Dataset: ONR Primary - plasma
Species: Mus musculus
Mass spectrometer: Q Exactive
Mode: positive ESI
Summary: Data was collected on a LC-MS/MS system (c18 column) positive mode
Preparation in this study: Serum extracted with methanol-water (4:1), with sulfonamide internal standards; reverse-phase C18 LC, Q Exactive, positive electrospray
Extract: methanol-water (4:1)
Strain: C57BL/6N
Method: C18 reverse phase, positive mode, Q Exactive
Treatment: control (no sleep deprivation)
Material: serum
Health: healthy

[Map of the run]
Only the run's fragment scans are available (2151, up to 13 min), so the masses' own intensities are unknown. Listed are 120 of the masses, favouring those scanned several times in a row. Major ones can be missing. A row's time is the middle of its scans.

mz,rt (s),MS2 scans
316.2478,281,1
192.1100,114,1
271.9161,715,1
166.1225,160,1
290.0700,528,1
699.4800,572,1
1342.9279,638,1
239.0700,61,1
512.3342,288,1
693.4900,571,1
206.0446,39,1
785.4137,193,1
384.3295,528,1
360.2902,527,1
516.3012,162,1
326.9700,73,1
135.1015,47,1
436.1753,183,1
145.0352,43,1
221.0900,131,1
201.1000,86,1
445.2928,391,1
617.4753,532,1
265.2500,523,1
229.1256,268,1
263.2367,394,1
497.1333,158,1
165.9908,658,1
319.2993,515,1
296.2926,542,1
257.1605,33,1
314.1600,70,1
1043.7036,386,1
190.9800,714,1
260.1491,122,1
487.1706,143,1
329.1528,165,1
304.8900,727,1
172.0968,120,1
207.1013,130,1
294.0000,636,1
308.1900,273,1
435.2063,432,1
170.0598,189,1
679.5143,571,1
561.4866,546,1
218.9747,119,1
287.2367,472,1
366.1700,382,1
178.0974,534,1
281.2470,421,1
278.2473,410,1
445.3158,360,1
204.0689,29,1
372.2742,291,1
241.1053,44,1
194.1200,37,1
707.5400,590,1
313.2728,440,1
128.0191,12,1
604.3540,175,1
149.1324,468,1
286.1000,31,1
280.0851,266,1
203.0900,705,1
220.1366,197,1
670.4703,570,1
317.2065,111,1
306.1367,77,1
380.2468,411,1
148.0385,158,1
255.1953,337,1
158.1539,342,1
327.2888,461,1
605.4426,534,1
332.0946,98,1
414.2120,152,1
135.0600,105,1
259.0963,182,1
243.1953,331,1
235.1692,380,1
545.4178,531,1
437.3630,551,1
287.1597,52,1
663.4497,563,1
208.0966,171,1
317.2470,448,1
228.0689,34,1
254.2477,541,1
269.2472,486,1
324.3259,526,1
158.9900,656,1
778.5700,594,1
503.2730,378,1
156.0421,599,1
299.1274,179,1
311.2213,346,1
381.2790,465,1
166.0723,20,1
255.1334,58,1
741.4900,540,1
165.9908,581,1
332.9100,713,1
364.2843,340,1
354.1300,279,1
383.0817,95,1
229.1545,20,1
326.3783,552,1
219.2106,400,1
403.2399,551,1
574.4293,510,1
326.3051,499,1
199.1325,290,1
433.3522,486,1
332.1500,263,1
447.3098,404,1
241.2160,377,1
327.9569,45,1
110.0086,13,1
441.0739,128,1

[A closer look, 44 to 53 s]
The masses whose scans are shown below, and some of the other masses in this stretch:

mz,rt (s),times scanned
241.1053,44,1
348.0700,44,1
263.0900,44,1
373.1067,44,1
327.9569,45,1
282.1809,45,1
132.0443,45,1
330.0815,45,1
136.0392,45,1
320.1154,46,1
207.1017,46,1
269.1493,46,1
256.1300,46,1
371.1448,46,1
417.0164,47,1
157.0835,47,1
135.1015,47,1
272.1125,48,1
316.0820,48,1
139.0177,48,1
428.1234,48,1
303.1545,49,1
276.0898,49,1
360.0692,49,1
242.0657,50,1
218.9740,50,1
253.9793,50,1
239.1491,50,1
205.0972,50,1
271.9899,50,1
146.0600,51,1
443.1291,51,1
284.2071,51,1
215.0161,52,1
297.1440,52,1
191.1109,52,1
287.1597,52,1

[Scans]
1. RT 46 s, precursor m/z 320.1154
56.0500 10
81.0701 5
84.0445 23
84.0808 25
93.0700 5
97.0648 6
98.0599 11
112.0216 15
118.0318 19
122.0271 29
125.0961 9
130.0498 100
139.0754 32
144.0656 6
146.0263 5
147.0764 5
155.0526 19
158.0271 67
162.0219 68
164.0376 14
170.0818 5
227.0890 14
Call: Best ion formula, uncertain: C13H22NO6S+. Likely class: Carboxylic acids and derivatives.

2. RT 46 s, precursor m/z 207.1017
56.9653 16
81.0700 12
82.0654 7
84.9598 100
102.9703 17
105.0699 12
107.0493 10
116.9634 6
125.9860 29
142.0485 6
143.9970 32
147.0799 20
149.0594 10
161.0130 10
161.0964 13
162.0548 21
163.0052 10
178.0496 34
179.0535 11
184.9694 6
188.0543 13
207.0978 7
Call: Peaks explained: 161.0964 C11H13O+, 147.0799 C10H11O+, 105.0699 C8H9+, 81.0700 C6H9+. Best ion formula, uncertain: C12H15O3+. Some main peaks are unassigned, so the spectrum may be mixed.

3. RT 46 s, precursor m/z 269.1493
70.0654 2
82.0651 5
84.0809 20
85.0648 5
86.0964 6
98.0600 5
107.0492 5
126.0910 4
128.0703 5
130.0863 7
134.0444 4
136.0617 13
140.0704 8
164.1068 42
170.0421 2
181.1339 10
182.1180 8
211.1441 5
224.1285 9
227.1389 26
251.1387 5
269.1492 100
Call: Assigned product ions: 227.1389 C11H19N2O3+, 181.1339 C10H17N2O+, 164.1068 C10H14NO+, 84.0809 C5H10N+. Best ion formula, uncertain: C13H21N2O4+.

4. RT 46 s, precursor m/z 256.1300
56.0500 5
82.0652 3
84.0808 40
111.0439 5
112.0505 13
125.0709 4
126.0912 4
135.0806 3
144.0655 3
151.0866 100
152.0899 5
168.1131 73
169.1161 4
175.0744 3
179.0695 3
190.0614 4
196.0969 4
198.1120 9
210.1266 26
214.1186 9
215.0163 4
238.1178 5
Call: Ion C11H18N3O4+, likely [M+H]+ of C11H17N3O4; structure open. Likely class: Carboxylic acids and derivatives.
Candidates for C11H17N3O4 [M+H]+, with the chance of each:
- 20% CC(=O)NC(CCCCNC(=O)CC#N)C(=O)O (in silico)
- 3% [C-]#[N+]CC(=O)NCCCCC(NC(C)=O)C(=O)O (in silico)
- 77% something else

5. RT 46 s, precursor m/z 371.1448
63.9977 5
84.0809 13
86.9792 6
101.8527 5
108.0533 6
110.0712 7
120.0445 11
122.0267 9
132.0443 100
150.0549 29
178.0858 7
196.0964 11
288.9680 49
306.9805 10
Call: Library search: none. Formula: undetermined. By mass alone: 110.0712 C5H8N3+, 84.0809 C5H10N+.

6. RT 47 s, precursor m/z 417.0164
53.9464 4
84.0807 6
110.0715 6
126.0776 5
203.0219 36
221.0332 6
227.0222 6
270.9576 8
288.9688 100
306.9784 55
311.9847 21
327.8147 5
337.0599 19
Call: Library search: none. Formula candidates: C13H13N4O8S2+, score 0.75. If right, neutral C13H12N4O8S2, [M+H]+. Precursor loses SO3 to 337.0599. By mass alone: 110.0715 C5H8N3+, 84.0807 C5H10N+.

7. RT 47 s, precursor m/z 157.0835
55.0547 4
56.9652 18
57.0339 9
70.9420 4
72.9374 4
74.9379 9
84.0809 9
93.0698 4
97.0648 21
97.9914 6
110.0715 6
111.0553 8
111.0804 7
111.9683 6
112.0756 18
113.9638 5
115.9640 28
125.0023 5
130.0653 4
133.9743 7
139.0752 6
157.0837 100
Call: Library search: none. Formula: undetermined. By mass alone: 112.0756 C6H10NO+, 111.0553 C5H7N2O+, 110.0715 C5H8N3+, 84.0809 C5H10N+. Possible markers: 110.0715 (histidine immonium), 84.0809 (lysine or pipecolate immonium).

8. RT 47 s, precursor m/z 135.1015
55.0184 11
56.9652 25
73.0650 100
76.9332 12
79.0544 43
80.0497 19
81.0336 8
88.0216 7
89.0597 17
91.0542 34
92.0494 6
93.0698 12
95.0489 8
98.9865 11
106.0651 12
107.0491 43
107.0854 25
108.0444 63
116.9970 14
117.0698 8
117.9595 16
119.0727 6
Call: Assigned product ions: 89.0597 C4H9O2+, 73.0650 C4H9O+, 55.0184 C3H3O+. Ion C6H15O3+, likely [M+H]+ of C6H14O3; structure open.

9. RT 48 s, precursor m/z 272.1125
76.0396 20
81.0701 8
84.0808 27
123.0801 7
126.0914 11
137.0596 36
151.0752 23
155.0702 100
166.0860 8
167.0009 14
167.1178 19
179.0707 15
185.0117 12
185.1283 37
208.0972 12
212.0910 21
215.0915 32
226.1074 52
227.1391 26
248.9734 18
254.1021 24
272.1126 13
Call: Assigned product ions: 254.1021 C12H16NO5+, 226.1074 C11H16NO4+, 215.0915 C10H15O5+, 155.0702 C8H11O3+, 137.0596 C8H9O2+, 84.0808 C5H10N+. The ion is C12H18NO6+. Likely class: Carboxylic acids and derivatives.
Candidates for C12H17NO6 [M+H]+, with the chance of each:
- 11% O=C(O)CNC(=O)CC1CCC2(CCCC(=O)O2)O1 (in silico)
- 89% something else

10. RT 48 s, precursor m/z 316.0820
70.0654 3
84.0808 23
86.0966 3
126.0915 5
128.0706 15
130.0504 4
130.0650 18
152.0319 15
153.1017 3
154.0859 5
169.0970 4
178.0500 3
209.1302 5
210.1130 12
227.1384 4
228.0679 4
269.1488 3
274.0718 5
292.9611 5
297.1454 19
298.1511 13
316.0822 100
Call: Best ion formula, uncertain: C11H19NNaO6S+. Another ion of the same compound would help confirm this.

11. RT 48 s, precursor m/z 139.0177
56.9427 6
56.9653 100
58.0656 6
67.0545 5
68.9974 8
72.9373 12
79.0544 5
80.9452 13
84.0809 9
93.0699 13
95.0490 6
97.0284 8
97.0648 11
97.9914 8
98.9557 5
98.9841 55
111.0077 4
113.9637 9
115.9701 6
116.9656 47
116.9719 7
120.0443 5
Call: Reads as inorganic or metal-containing ion. A better scan would help confirm this.

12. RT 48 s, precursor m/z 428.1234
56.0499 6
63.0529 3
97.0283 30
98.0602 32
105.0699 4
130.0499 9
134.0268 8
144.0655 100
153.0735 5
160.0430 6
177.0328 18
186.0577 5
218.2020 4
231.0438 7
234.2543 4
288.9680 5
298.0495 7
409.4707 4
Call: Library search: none. Formula: undetermined. By mass alone: 144.0655 C6H10NO3+, 130.0499 C5H8NO3+, 98.0602 C5H8NO+, 97.0283 C5H5O2+, 56.0499 C3H6N+.

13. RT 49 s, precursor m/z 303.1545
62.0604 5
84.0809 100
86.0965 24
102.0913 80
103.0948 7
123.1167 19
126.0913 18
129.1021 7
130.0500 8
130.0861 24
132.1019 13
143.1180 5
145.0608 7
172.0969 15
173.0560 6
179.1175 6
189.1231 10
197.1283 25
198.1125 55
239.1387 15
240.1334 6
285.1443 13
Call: Assigned ions: 198.1125 C10H16NO3+, 197.1283 C10H17N2O2+, 130.0861 C6H12NO2+, 102.0913 C5H12NO+, 86.0965 C5H12N+, 84.0809 C5H10N+. Ion C13H23N2O6+, likely [M+H]+ of C13H22N2O6; structure open. Likely class: Carboxylic acids and derivatives.
Candidates for C13H22N2O6 [M+H]+, with the chance of each:
- 14% CC(=O)NC(CCCCNC(=O)CCCC(=O)O)C(=O)O (in silico)
- 5% CC(=O)NCCCCC(NC(=O)CCCC(=O)O)C(=O)O (in silico)
- 81% something else

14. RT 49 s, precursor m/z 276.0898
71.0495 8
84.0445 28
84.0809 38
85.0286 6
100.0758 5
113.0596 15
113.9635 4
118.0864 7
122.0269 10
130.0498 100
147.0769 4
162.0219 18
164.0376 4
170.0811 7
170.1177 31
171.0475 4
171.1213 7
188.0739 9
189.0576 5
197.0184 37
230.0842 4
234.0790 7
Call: Ion C11H18NO5S+, likely [M+H]+ of C11H17NO5S; structure open. Likely class: Carboxylic acids and derivatives.

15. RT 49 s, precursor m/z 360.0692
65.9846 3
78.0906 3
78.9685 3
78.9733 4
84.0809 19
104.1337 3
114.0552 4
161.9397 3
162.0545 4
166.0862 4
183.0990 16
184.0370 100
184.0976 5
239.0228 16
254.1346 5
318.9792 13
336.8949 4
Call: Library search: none. Formula: undetermined. Precursor loses C6H8O6 to 184.0370. By mass alone: 84.0809 C5H10N+. Possible markers: 84.0809 (lysine or pipecolate immonium).

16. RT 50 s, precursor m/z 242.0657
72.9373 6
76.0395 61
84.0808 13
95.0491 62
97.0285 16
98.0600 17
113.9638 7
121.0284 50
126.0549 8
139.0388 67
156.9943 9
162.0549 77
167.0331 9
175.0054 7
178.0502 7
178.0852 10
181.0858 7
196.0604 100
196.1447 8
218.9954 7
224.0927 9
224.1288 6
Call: Ion C10H12NO6+, likely [M+H]+ of C10H11NO6; structure open. Likely class: Carboxylic acids and derivatives.

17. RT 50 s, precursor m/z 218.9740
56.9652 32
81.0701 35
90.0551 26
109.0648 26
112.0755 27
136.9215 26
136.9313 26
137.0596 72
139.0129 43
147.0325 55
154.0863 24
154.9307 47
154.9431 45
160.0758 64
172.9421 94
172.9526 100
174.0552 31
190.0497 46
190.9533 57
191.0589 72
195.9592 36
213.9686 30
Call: Reads as inorganic or metal-containing ion. A better scan would help confirm this.

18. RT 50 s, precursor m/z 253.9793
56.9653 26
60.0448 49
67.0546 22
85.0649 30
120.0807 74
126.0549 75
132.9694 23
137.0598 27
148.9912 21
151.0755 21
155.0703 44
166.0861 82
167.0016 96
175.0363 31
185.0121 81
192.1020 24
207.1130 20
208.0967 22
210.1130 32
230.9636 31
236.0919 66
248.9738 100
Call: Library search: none. Formula: undetermined.

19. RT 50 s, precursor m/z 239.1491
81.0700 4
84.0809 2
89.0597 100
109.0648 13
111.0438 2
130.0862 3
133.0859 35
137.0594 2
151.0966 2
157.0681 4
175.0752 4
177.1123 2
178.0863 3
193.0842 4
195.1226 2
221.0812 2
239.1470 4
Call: Ion C10H23O6+, likely [M+H]+ of C10H22O6; structure open.
Candidates for C10H22O6 [M+H]+, with the chance of each:
- 44% pentaethylene glycol, OCCOCCOCCOCCOCCO
- 56% something else

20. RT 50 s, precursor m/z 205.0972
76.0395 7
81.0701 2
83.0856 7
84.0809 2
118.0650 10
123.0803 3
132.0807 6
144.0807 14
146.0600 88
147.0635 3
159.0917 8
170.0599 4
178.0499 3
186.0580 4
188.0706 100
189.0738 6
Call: Neutral losses: H3N (ammonia) to 188.0706, CH2O2 (formic acid (or H2O + CO)) to 159.0917. Marker ions: 159.0917 tryptophan immonium. Level 2: Tryptophan | C11H12N2O2 | [M+H]+ | c1cccc2[nH]cc(CC(N)C(=O)O)c12 Alternative with the same formula: O=C(O)CNCc1c[nH]c2ccccc12. Compound class: Indoles and derivatives.

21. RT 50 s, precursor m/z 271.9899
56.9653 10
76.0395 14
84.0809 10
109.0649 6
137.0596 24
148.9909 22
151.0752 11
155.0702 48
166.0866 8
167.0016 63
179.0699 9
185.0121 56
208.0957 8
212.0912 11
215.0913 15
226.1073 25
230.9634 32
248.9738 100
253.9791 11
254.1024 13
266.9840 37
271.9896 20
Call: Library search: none. Formula: undetermined. Precursor loses H2O to 253.9791.

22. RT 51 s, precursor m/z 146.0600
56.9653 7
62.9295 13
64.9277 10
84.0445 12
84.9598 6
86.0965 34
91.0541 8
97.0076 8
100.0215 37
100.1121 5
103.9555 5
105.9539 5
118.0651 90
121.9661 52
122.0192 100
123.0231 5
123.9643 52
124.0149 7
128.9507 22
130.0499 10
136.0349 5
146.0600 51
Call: The ion is C9H8NO+. A better scan would help confirm this. Some main peaks are unassigned, so the spectrum may be mixed.

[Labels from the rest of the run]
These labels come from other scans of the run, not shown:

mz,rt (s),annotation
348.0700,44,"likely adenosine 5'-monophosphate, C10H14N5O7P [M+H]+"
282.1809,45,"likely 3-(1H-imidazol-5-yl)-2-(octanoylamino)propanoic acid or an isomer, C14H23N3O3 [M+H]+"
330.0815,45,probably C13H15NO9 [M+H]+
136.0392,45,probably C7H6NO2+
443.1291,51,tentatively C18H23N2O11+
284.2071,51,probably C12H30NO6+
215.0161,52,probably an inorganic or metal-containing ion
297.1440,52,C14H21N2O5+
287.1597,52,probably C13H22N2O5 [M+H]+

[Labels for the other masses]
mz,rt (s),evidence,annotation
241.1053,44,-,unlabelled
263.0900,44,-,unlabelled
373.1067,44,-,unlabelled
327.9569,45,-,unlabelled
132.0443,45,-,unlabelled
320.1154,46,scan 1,tentatively C13H22NO6S+
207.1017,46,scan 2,tentatively C12H15O3+ (the spectrum may be mixed)
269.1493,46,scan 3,tentatively C13H21N2O4+
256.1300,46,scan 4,probably C11H17N3O4 [M+H]+
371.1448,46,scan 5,unlabelled
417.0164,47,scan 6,unlabelled
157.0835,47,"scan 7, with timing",probably [M+Na]+ of the molecule that gives 135.1015 (C6H14O3)
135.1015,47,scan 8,probably C6H14O3 [M+H]+
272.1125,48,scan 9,C12H18NO6+
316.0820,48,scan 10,tentatively C11H19NNaO6S+
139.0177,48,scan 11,probably an inorganic or metal-containing ion
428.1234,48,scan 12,unlabelled
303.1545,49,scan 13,probably C13H22N2O6 [M+H]+
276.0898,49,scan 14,probably C11H17NO5S [M+H]+
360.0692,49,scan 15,unlabelled
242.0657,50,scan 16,probably C10H11NO6 [M+H]+
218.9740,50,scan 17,probably an inorganic or metal-containing ion
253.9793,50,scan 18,unlabelled
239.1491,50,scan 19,probably C10H22O6 [M+H]+
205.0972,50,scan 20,"putatively Tryptophan or an isomer, C11H12N2O2 [M+H]+"
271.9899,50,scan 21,unlabelled
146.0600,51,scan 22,probably C9H8NO+ (the spectrum may be mixed)
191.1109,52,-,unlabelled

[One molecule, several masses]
- At 47 s, 2 masses probably come from one molecule, C6H14O3: 135.1015 [M+H]+ and 157.0835 [M+Na]+.